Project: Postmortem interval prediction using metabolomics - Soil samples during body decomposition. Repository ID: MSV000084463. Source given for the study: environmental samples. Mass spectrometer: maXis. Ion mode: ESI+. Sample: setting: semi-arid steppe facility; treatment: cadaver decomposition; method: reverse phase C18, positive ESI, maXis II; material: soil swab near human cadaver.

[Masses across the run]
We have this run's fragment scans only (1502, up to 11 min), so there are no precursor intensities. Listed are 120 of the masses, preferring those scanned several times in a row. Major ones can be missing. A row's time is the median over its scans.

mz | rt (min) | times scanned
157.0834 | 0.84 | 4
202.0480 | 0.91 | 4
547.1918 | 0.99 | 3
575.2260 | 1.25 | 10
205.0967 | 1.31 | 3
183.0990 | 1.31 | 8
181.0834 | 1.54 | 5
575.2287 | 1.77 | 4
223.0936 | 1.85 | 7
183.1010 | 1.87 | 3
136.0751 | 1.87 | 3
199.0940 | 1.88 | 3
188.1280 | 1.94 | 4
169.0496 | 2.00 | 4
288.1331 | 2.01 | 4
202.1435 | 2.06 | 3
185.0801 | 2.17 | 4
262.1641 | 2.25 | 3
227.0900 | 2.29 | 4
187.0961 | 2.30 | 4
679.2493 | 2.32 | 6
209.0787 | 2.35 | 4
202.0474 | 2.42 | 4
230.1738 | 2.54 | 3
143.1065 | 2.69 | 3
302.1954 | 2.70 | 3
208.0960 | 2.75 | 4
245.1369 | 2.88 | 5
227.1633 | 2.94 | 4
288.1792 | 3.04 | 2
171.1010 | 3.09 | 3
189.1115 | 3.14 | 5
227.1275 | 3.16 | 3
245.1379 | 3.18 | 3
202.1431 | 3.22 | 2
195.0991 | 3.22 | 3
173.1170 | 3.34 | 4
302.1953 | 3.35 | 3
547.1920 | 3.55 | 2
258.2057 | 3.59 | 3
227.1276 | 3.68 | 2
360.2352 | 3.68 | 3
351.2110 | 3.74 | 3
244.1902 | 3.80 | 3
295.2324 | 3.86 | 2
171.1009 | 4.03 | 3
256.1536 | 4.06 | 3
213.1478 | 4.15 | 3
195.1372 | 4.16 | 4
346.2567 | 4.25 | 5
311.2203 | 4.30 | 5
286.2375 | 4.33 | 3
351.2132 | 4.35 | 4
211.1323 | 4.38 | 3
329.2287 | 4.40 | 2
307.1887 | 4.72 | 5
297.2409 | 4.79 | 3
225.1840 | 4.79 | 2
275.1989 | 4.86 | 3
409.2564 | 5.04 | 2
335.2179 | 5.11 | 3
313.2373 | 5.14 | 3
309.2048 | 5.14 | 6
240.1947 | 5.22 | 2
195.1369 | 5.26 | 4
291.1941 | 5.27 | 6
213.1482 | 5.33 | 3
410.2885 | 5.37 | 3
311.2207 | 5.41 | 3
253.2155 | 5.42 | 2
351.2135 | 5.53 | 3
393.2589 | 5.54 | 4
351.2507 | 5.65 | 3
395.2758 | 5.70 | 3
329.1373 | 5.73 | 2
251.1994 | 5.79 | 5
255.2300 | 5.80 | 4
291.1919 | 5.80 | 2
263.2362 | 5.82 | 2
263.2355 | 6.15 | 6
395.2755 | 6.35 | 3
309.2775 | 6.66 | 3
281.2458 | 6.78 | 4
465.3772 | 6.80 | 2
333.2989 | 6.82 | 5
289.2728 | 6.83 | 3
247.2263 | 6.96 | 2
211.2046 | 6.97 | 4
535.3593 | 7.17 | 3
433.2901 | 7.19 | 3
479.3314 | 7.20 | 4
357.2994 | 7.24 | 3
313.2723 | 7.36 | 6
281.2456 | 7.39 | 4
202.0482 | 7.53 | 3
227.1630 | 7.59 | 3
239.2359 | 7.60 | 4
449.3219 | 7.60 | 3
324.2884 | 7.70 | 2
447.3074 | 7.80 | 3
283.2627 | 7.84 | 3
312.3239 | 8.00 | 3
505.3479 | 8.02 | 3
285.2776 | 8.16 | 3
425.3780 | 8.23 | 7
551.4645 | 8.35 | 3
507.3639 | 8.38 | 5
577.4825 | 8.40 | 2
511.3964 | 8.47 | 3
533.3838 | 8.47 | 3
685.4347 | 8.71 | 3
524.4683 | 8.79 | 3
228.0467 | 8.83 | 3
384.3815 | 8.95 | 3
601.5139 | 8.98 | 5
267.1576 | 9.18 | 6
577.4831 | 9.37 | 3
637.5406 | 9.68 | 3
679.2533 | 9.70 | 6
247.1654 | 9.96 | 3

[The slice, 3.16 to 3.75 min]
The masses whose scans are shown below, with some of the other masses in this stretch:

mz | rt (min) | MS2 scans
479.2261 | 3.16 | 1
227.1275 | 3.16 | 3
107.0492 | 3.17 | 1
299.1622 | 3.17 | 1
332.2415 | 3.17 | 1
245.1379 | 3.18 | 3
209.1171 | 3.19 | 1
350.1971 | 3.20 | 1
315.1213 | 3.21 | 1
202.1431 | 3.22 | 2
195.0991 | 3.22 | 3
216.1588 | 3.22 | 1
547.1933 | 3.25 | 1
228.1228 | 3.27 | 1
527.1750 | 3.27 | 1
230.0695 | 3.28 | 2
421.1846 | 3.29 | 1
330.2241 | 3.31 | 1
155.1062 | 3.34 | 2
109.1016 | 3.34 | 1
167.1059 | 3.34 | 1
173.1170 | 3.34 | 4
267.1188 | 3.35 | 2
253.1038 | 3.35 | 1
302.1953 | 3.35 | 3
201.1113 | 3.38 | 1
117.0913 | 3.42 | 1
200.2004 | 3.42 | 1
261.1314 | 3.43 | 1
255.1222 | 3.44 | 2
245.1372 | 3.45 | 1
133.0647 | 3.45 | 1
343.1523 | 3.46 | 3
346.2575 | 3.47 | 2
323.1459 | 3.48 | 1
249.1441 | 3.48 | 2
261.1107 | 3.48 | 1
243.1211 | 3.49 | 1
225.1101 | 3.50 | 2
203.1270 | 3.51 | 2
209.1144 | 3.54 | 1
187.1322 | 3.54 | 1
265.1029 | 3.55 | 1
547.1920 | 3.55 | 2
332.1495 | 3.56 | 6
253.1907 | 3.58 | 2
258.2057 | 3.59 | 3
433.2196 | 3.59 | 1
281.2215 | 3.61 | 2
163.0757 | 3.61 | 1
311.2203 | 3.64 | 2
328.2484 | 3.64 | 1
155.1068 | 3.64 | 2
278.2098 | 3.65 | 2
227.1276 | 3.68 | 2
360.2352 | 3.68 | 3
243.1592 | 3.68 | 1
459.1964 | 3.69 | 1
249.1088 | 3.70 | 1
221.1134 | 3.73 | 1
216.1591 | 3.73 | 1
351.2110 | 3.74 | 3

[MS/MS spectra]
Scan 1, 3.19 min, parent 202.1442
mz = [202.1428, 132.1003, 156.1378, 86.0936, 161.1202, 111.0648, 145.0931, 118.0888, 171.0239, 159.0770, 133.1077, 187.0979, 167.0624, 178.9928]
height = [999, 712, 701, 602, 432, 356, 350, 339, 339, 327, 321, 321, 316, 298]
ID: Tentative composition C10H20NO3+.

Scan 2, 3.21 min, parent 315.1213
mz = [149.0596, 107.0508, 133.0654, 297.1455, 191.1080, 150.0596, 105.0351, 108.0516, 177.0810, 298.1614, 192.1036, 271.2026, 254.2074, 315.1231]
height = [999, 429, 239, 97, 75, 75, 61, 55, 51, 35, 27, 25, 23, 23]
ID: Likely Diethylene glycol dibenzoate, O=C(OCCOCCOC(=O)c1ccccc1)c1ccccc1 (C18H18O5, [M+H]+). Likely class: Benzene and substituted derivatives.
Candidates for C18H18O5 [M+H]+, with the chance of each:
- Diethylene glycol dibenzoate, O=C(OCCOCCOC(=O)c1ccccc1)c1ccccc1 86%
- something else 14%
Peak assignments:
- 105.0351: C7H5O+ benzoyl
- 107.0508: C7H7O+ (piece *C(=O)c1ccccc1)
- 133.0654: C9H9O+
- 149.0596: C9H9O2+ (piece *CCOC(=O)c1ccccc1)
- 191.1080: C12H15O2+
- 315.1231: C18H19O5+ (precursor)

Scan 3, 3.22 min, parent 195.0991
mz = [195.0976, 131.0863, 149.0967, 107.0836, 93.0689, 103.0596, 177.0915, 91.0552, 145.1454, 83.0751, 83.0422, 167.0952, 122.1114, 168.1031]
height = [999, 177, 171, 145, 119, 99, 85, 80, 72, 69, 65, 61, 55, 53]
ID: Candidate ion formulas, none certain: C11H15O3+ 0.61. If right, neutral C11H14O3, [M+H]+. Under C11H15O3+: peaks explained: 177.0915 C11H13O2+, 149.0967 C10H13O+, 131.0863 C10H11+, 107.0836 C8H11+, 93.0689 C7H9+, 91.0552 C7H7+.

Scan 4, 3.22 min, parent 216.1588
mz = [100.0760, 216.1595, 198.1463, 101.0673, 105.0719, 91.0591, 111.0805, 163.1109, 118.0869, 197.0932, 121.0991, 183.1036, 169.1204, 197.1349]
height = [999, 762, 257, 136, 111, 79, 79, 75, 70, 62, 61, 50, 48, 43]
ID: Tentative composition C11H22NO3+. This spectrum alone may not be enough to confirm it.
Peak assignments:
- 100.0760: C5H10NO+
- 111.0805: C7H11O+
- 118.0869: C5H12NO2+
- 163.1109: C11H15O+
- 169.1204: C10H17O2+
- 216.1595: C11H22NO3+ (precursor)

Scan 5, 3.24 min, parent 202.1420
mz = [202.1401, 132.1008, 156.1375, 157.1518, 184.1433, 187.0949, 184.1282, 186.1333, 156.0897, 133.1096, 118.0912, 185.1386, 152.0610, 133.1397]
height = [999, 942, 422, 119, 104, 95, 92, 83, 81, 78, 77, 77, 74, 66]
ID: Losses from the precursor: CH2O2 to 156.1375. Candidate ion formulas, none certain: C10H20NO3+ 0.78. If right, neutral C10H19NO3, [M+H]+. Under C10H20NO3+: assigned ions: 156.1375 C9H18NO+, 132.1008 C6H14NO2+.

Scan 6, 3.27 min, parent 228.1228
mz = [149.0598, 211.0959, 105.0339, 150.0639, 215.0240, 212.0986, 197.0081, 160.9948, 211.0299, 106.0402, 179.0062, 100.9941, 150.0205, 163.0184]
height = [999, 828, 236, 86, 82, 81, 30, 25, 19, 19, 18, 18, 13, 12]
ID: Likely 2-(2-Hydroxyethoxy)ethyl benzoate, O=C(OCCOCCO)c1ccccc1 (C11H14O4, [M+NH4]+).
Candidates for C11H14O4 [M+NH4]+, with the chance of each:
- 2-(2-Hydroxyethoxy)ethyl benzoate, O=C(OCCOCCO)c1ccccc1 79%
- something else 21%
Peak assignments:
- 105.0339: C7H5O+ benzoyl
- 149.0598: C9H9O2+ (piece *CCOC(=O)c1ccccc1)
- 211.0959: C11H15O4+

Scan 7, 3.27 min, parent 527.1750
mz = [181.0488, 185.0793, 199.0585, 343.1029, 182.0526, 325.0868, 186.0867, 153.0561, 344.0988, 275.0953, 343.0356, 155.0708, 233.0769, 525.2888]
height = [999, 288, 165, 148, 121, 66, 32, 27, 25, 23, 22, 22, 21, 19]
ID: [M+H]+ of C24H30O13; a weak lead is COc1cc(C(=O)OCC2OC(Oc3cc(OC)c(OC)c(OC)c3)C(O)C(O)C2O)cc(OC)c1O or something close to it. Likely class: Tannins.
Candidates for C24H30O13 [M+H]+, with the chance of each:
- COc1cc(C(=O)OCC2OC(Oc3cc(OC)c(OC)c(OC)c3)C(O)C(O)C2O)cc(OC)c1O 12%
- COc1cc(OC)c(OC2OC(COC(=O)c3cc(OC)c(O)c(OC)c3)C(O)C(O)C2O)c(OC)c1 (in silico) 4%
- something else 84%
Peak assignments:
- 181.0488: C9H9O4+
- 185.0793: C9H13O4+
- 199.0585: C9H11O5+
- 343.1029: C15H19O9+

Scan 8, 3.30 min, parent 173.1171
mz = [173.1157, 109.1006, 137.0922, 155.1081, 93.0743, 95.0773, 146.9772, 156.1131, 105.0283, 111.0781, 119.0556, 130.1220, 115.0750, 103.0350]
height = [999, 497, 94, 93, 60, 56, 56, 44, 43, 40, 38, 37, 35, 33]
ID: Ion C9H17O3+, likely [M+H]+ of C9H16O3; structure open. This scan alone may not settle the call.
Peak assignments:
- 109.1006: C8H13+
- 115.0750: C6H11O2+
- 155.1081: C9H15O2+
- 173.1157: C9H17O3+ (precursor)

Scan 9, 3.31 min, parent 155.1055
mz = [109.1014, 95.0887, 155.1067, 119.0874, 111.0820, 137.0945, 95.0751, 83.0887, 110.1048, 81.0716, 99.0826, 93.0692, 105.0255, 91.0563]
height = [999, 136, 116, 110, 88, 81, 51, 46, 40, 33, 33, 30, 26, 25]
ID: Comes out with scan 8, and together they fit one molecule, C9H16O3, as [M+H]+ there and [M+H-H2O]+ here. So this ion is probably C9H15O2+.
Peak assignments:
- 109.1014: C8H13+
- 111.0820: C7H11O+
- 137.0945: C9H13O+
- 155.1067: C9H15O2+ (precursor)

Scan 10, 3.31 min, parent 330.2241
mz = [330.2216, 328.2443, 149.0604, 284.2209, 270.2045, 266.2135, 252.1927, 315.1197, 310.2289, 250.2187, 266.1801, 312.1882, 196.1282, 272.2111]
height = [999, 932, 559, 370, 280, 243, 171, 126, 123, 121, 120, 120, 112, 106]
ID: Losses from the precursor: CH2O2 to 284.2209, C2H4O2 to 270.2045.

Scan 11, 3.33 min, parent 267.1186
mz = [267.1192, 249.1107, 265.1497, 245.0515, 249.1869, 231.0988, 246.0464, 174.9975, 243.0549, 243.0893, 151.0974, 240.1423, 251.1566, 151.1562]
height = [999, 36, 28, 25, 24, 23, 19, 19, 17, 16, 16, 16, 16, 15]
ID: Tentative composition C12H20NaO5+. Another ion of the same compound would help confirm this.

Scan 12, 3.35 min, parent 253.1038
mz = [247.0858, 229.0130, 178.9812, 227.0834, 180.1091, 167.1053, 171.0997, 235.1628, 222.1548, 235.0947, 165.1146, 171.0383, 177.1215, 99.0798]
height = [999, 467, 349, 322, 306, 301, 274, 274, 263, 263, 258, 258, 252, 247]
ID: Losses from the precursor: H2O to 235.0947, C3H2O3 to 167.1053.

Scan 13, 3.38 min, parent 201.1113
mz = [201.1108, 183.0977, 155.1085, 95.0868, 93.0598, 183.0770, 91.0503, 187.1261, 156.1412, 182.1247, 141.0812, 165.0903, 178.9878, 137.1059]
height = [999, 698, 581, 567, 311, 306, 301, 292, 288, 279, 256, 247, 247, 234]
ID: Tentative composition C10H17O4+.

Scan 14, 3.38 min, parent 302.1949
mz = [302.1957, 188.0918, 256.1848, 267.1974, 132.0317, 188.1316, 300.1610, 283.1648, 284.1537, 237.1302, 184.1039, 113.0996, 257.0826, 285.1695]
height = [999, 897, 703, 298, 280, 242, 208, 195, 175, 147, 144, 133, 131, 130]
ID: Tentative composition C15H28NO5+. This scan alone may not settle the call.

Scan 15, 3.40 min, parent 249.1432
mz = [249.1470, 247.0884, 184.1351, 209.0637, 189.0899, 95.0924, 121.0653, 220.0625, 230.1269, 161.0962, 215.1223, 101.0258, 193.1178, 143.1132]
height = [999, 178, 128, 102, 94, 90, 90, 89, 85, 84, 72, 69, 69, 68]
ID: Tentative composition C13H22NaO3+. Another ion of the same compound would help confirm this.

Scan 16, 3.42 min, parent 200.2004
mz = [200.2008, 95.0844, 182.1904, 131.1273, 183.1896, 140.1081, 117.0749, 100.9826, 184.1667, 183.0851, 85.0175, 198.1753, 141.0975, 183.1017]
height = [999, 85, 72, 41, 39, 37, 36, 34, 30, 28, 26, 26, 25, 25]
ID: Tentative composition C12H26NO+.

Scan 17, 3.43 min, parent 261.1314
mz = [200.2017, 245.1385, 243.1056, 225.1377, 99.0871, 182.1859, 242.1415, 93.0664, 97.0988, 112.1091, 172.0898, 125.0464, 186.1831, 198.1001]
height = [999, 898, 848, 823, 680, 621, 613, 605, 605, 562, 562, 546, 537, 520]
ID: Tentative composition C12H21O6+. Another ion of the same compound would help confirm this.

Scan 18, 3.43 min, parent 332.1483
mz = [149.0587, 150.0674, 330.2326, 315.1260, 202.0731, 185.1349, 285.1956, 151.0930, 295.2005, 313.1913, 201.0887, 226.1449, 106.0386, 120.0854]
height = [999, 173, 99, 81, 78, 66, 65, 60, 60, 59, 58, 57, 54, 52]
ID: Tentative composition C18H22NO5+.
Peak assignments:
- 149.0587: C9H9O2+
- 201.0887: C13H13O2+
- 202.0731: C8H12NO5+
- 315.1260: C18H19O5+

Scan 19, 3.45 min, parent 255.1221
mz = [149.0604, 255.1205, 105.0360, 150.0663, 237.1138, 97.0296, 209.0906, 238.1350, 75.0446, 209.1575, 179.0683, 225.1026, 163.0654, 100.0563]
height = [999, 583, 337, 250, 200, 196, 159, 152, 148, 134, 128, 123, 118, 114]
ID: The ion is C13H19O5+. This scan alone may not settle the call.

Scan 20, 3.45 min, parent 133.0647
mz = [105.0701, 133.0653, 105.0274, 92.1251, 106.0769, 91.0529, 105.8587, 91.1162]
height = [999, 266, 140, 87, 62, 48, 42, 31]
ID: Losses from the precursor: CO to 105.0701. Candidate ion formulas, none certain: C9H9O+ 0.80. Under C9H9O+: assigned ions: 105.0701 C8H9+, 91.0529 C7H7+.

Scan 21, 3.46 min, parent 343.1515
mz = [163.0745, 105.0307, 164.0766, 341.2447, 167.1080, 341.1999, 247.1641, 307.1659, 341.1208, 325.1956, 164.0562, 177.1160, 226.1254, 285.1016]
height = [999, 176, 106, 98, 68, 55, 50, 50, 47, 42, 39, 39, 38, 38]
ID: [M+H]+ of C20H22O5; best candidate, uncertain: Di(propylene glycol) dibenzoate, CC(COCC(C)OC(=O)c1ccccc1)OC(=O)c1ccccc1.
Candidates for C20H22O5 [M+H]+, with the chance of each:
- Di(propylene glycol) dibenzoate, CC(COCC(C)OC(=O)c1ccccc1)OC(=O)c1ccccc1 63%
- 2-(2-benzoyloxypropoxy)propyl benzoate, CC(COC(=O)c1ccccc1)OCC(C)OC(=O)c1ccccc1 8%
- 3-(3-benzoyloxypropoxy)propyl benzoate, O=C(OCCCOCCCOC(=O)c1ccccc1)c1ccccc1 5%
- something else 24%
Peak assignments:
- 163.0745: C10H11O2+
- 167.1080: C10H15O2+

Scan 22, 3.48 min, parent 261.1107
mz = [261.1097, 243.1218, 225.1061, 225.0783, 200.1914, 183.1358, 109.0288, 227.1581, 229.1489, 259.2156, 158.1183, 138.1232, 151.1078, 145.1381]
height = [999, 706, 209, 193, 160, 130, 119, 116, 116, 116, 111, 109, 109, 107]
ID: Tentative composition C13H18NaO4+. Another ion of the same compound would help confirm this.

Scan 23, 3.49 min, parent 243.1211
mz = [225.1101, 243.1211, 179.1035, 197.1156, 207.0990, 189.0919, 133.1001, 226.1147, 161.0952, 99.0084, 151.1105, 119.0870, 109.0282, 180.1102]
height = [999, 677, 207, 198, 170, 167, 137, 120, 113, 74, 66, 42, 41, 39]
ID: The ion is C12H19O5+.
Peak assignments:
- 99.0084: C4H3O3+
- 109.0282: C6H5O2+
- 119.0870: C9H11+
- 133.1001: C10H13+
- 151.1105: C10H15O+
- 161.0952: C11H13O+
- 189.0919: C12H13O2+
- 197.1156: C11H17O3+
- 207.0990: C12H15O3+
- 225.1101: C12H17O4+
- 243.1211: C12H19O5+ (precursor)

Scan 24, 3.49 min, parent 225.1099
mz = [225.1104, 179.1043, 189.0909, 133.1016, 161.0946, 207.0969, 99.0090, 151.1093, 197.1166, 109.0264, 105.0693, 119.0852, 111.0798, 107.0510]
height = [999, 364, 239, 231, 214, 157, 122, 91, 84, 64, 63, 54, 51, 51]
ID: Ion C10H18NaO4+, likely [M+Na]+ of C10H18O4; structure open. Another ion of the same compound would help confirm this.
Peak assignments:
- 99.0090: C4H3O3+
- 107.0510: C7H7O+
- 109.0264: C4H6NaO2+
- 119.0852: C9H11+
- 133.1016: C10H13+
- 151.1093: C8H16NaO+
- 161.0946: C9H14NaO+
- 179.1043: C9H16NaO2+
- 197.1166: C9H18NaO3+
- 207.0969: C10H16NaO3+
- 225.1104: C10H18NaO4+ (precursor)

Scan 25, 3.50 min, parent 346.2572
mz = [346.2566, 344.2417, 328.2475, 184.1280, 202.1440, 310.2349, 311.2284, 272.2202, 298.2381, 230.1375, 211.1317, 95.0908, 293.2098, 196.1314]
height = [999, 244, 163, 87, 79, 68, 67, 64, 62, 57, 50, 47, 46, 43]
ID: Losses from the precursor: H2O to 328.2475, 2 H2O to 310.2349.

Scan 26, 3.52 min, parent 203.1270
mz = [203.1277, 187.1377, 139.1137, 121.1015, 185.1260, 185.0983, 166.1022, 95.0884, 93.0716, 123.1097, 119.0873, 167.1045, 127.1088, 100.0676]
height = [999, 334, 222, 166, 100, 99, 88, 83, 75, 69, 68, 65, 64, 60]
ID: Elutes with scan 24, and the two masses fit one molecule, C10H18O4, as [M+Na]+ there and [M+H]+ here. So this ion is probably C10H19O4+.

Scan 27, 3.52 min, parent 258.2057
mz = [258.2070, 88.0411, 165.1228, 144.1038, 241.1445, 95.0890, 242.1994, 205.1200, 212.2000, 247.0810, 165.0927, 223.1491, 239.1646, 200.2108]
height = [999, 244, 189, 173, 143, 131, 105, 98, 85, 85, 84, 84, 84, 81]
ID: Tentative composition C14H28NO3+.

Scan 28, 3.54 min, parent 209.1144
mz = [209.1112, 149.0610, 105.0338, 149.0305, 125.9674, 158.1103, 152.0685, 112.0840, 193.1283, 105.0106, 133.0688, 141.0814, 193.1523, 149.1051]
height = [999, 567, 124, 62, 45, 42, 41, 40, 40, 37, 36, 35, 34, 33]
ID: Candidate ion formulas, none certain: C12H17O3+ 0.08.

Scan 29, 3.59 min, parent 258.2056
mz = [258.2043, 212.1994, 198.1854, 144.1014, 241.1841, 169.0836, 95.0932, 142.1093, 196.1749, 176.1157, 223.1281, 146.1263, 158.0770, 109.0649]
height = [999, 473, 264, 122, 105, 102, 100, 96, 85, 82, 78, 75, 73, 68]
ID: Tentative composition C14H28NO3+.

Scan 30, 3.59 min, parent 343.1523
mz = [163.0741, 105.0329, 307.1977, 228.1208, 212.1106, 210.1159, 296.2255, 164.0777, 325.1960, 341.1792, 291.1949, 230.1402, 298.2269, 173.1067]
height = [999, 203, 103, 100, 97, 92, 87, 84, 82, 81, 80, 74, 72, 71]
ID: [M+H]+ of C20H22O5; best candidate, uncertain: Di(propylene glycol) dibenzoate, CC(COCC(C)OC(=O)c1ccccc1)OC(=O)c1ccccc1.
Candidates for C20H22O5 [M+H]+, with the chance of each:
- Di(propylene glycol) dibenzoate, CC(COCC(C)OC(=O)c1ccccc1)OC(=O)c1ccccc1 54%
- 2-(2-benzoyloxypropoxy)propyl benzoate, CC(COC(=O)c1ccccc1)OCC(C)OC(=O)c1ccccc1 7%
- 3-(3-benzoyloxypropoxy)propyl benzoate, O=C(OCCCOCCCOC(=O)c1ccccc1)c1ccccc1 6%
- something else 33%
Peak assignments:
- 105.0329: C7H5O+
- 163.0741: C10H11O2+

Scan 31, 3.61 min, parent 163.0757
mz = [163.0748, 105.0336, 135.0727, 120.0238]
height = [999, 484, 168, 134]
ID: Tentative composition C10H11O2+. Possibly formed in the source.
Peak assignments:
- 105.0336: C7H5O+
- 163.0748: C10H11O2+ (precursor)

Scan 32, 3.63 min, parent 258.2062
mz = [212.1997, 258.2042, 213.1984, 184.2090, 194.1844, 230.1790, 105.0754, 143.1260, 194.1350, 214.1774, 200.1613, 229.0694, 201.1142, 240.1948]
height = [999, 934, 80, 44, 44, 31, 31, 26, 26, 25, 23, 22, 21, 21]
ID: Ion C14H28NO3+, likely [M+H]+ of C14H27NO3; structure open.
Peak assignments:
- 212.1997: C13H26NO+
- 258.2042: C14H28NO3+ (precursor)

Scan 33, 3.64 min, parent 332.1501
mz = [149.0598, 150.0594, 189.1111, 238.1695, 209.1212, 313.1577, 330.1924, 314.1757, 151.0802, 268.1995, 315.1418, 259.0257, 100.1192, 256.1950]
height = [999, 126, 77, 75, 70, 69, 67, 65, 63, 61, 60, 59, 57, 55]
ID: The ion is C18H22NO5+. This scan alone may not settle the call.
Peak assignments:
- 149.0598: C9H9O2+
- 189.1111: C9H17O4+

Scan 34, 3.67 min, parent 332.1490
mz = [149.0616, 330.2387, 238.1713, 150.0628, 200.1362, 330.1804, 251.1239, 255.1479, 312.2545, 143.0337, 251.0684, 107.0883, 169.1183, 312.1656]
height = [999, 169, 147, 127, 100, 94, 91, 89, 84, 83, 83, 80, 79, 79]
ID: The ion is C18H22NO5+. This scan alone may not settle the call. Much of the strong signal is not assigned to this ion.

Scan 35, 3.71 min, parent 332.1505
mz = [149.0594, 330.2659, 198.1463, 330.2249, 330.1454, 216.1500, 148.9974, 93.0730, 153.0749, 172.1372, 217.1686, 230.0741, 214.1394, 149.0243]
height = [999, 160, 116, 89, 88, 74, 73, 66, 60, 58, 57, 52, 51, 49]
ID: Ion C18H22NO5+, likely [M+NH4]+ of C18H18O5; structure open. This scan alone may not settle the call.
Candidates for C18H18O5 [M+NH4]+, with the chance of each:
- Diethylene glycol dibenzoate, O=C(OCCOCCOC(=O)c1ccccc1)c1ccccc1 43%
- something else 57%
Peak assignments:
- 149.0243: C8H5O3+
- 149.0594: C9H9O2+
- 153.0749: C5H13O5+

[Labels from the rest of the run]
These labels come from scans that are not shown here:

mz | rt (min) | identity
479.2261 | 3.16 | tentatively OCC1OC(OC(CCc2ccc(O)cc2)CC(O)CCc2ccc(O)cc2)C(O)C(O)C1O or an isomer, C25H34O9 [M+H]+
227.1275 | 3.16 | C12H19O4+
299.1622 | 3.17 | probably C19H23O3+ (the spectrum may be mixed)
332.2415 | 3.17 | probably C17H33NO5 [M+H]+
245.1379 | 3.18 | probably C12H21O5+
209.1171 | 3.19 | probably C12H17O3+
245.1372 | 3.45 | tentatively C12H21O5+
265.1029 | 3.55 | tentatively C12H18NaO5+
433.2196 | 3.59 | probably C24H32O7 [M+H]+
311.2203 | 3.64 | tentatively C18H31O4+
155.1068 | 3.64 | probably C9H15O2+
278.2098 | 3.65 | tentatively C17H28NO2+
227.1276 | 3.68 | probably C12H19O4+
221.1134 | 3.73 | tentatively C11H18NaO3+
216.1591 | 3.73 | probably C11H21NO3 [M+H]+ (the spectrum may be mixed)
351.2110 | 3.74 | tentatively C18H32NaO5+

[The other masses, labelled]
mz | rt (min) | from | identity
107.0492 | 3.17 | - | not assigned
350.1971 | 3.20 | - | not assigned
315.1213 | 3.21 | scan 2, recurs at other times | likely Diethylene glycol dibenzoate, C18H18O5 [M+H]+, usually a lab contaminant (perhaps background, or a peak's tail)
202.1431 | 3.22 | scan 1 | tentatively C10H20NO3+
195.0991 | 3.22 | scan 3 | not assigned
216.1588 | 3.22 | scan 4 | tentatively C11H22NO3+
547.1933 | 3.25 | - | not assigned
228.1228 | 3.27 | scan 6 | likely 2-(2-Hydroxyethoxy)ethyl benzoate, C11H14O4 [M+NH4]+, usually a lab contaminant
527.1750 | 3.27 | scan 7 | tentatively COc1cc(C(=O)OCC2OC(Oc3cc(OC)c(OC)c(OC)c3)C(O)C(O)C2O)cc(OC)c1O or an isomer, C24H30O13 [M+H]+
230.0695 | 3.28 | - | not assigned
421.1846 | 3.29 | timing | probably [2M+H]+ of the molecule that gives 228.1228 (likely 2-(2-Hydroxyethoxy)ethyl benzoate), usually a lab contaminant
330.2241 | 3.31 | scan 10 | not assigned
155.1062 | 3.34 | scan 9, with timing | probably [M+H-H2O]+ of the molecule that gives 173.1170 (C9H16O3)
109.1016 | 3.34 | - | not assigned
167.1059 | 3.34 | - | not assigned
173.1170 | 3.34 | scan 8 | probably C9H16O3 [M+H]+
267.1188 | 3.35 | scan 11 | tentatively C12H20NaO5+
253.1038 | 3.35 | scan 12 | not assigned
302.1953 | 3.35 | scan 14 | tentatively C15H28NO5+
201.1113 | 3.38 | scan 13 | tentatively C10H17O4+
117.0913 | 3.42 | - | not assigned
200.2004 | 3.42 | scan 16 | tentatively C12H26NO+
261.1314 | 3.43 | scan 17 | tentatively C12H21O6+
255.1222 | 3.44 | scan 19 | probably C13H19O5+
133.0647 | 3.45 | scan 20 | not assigned
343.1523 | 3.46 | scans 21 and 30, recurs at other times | tentatively Di(propylene glycol) dibenzoate, C20H22O5 [M+H]+, usually a lab contaminant (perhaps background, or a peak's tail)
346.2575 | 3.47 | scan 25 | not assigned
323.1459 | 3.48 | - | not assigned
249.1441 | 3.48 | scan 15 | tentatively C13H22NaO3+
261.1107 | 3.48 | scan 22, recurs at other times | tentatively C13H18NaO4+ (perhaps background, or a peak's tail)
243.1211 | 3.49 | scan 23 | C12H19O5+
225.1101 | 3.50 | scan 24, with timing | probably [M+Na]+ of the molecule that gives 203.1270 (C10H18O4)
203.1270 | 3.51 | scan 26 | probably C10H18O4 [M+H]+
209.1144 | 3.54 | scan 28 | not assigned
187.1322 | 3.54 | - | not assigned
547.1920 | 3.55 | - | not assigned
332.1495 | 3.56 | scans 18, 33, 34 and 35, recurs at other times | probably C18H18O5 [M+NH4]+ (perhaps background, or a peak's tail)
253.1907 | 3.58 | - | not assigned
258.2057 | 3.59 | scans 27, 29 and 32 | probably C14H27NO3 [M+H]+
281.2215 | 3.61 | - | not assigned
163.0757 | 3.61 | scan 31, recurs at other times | tentatively C10H11O2+ (perhaps background, or a peak's tail)
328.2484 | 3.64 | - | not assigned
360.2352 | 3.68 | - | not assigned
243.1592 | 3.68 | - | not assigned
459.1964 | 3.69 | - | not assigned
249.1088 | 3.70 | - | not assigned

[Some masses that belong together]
- At 3.27 min, 2 masses probably come from one molecule, likely 2-(2-Hydroxyethoxy)ethyl benzoate (C11H14O4), usually a lab contaminant: 228.1228 [M+NH4]+ and 421.1846 [2M+H]+.
- At 3.34 min, 2 masses probably come from one molecule, C9H16O3: 173.1170 [M+H]+ and 155.1062 [M+H-H2O]+.
- At 3.51 min, 2 masses probably come from one molecule, C10H18O4: 203.1270 [M+H]+ and 225.1101 [M+Na]+.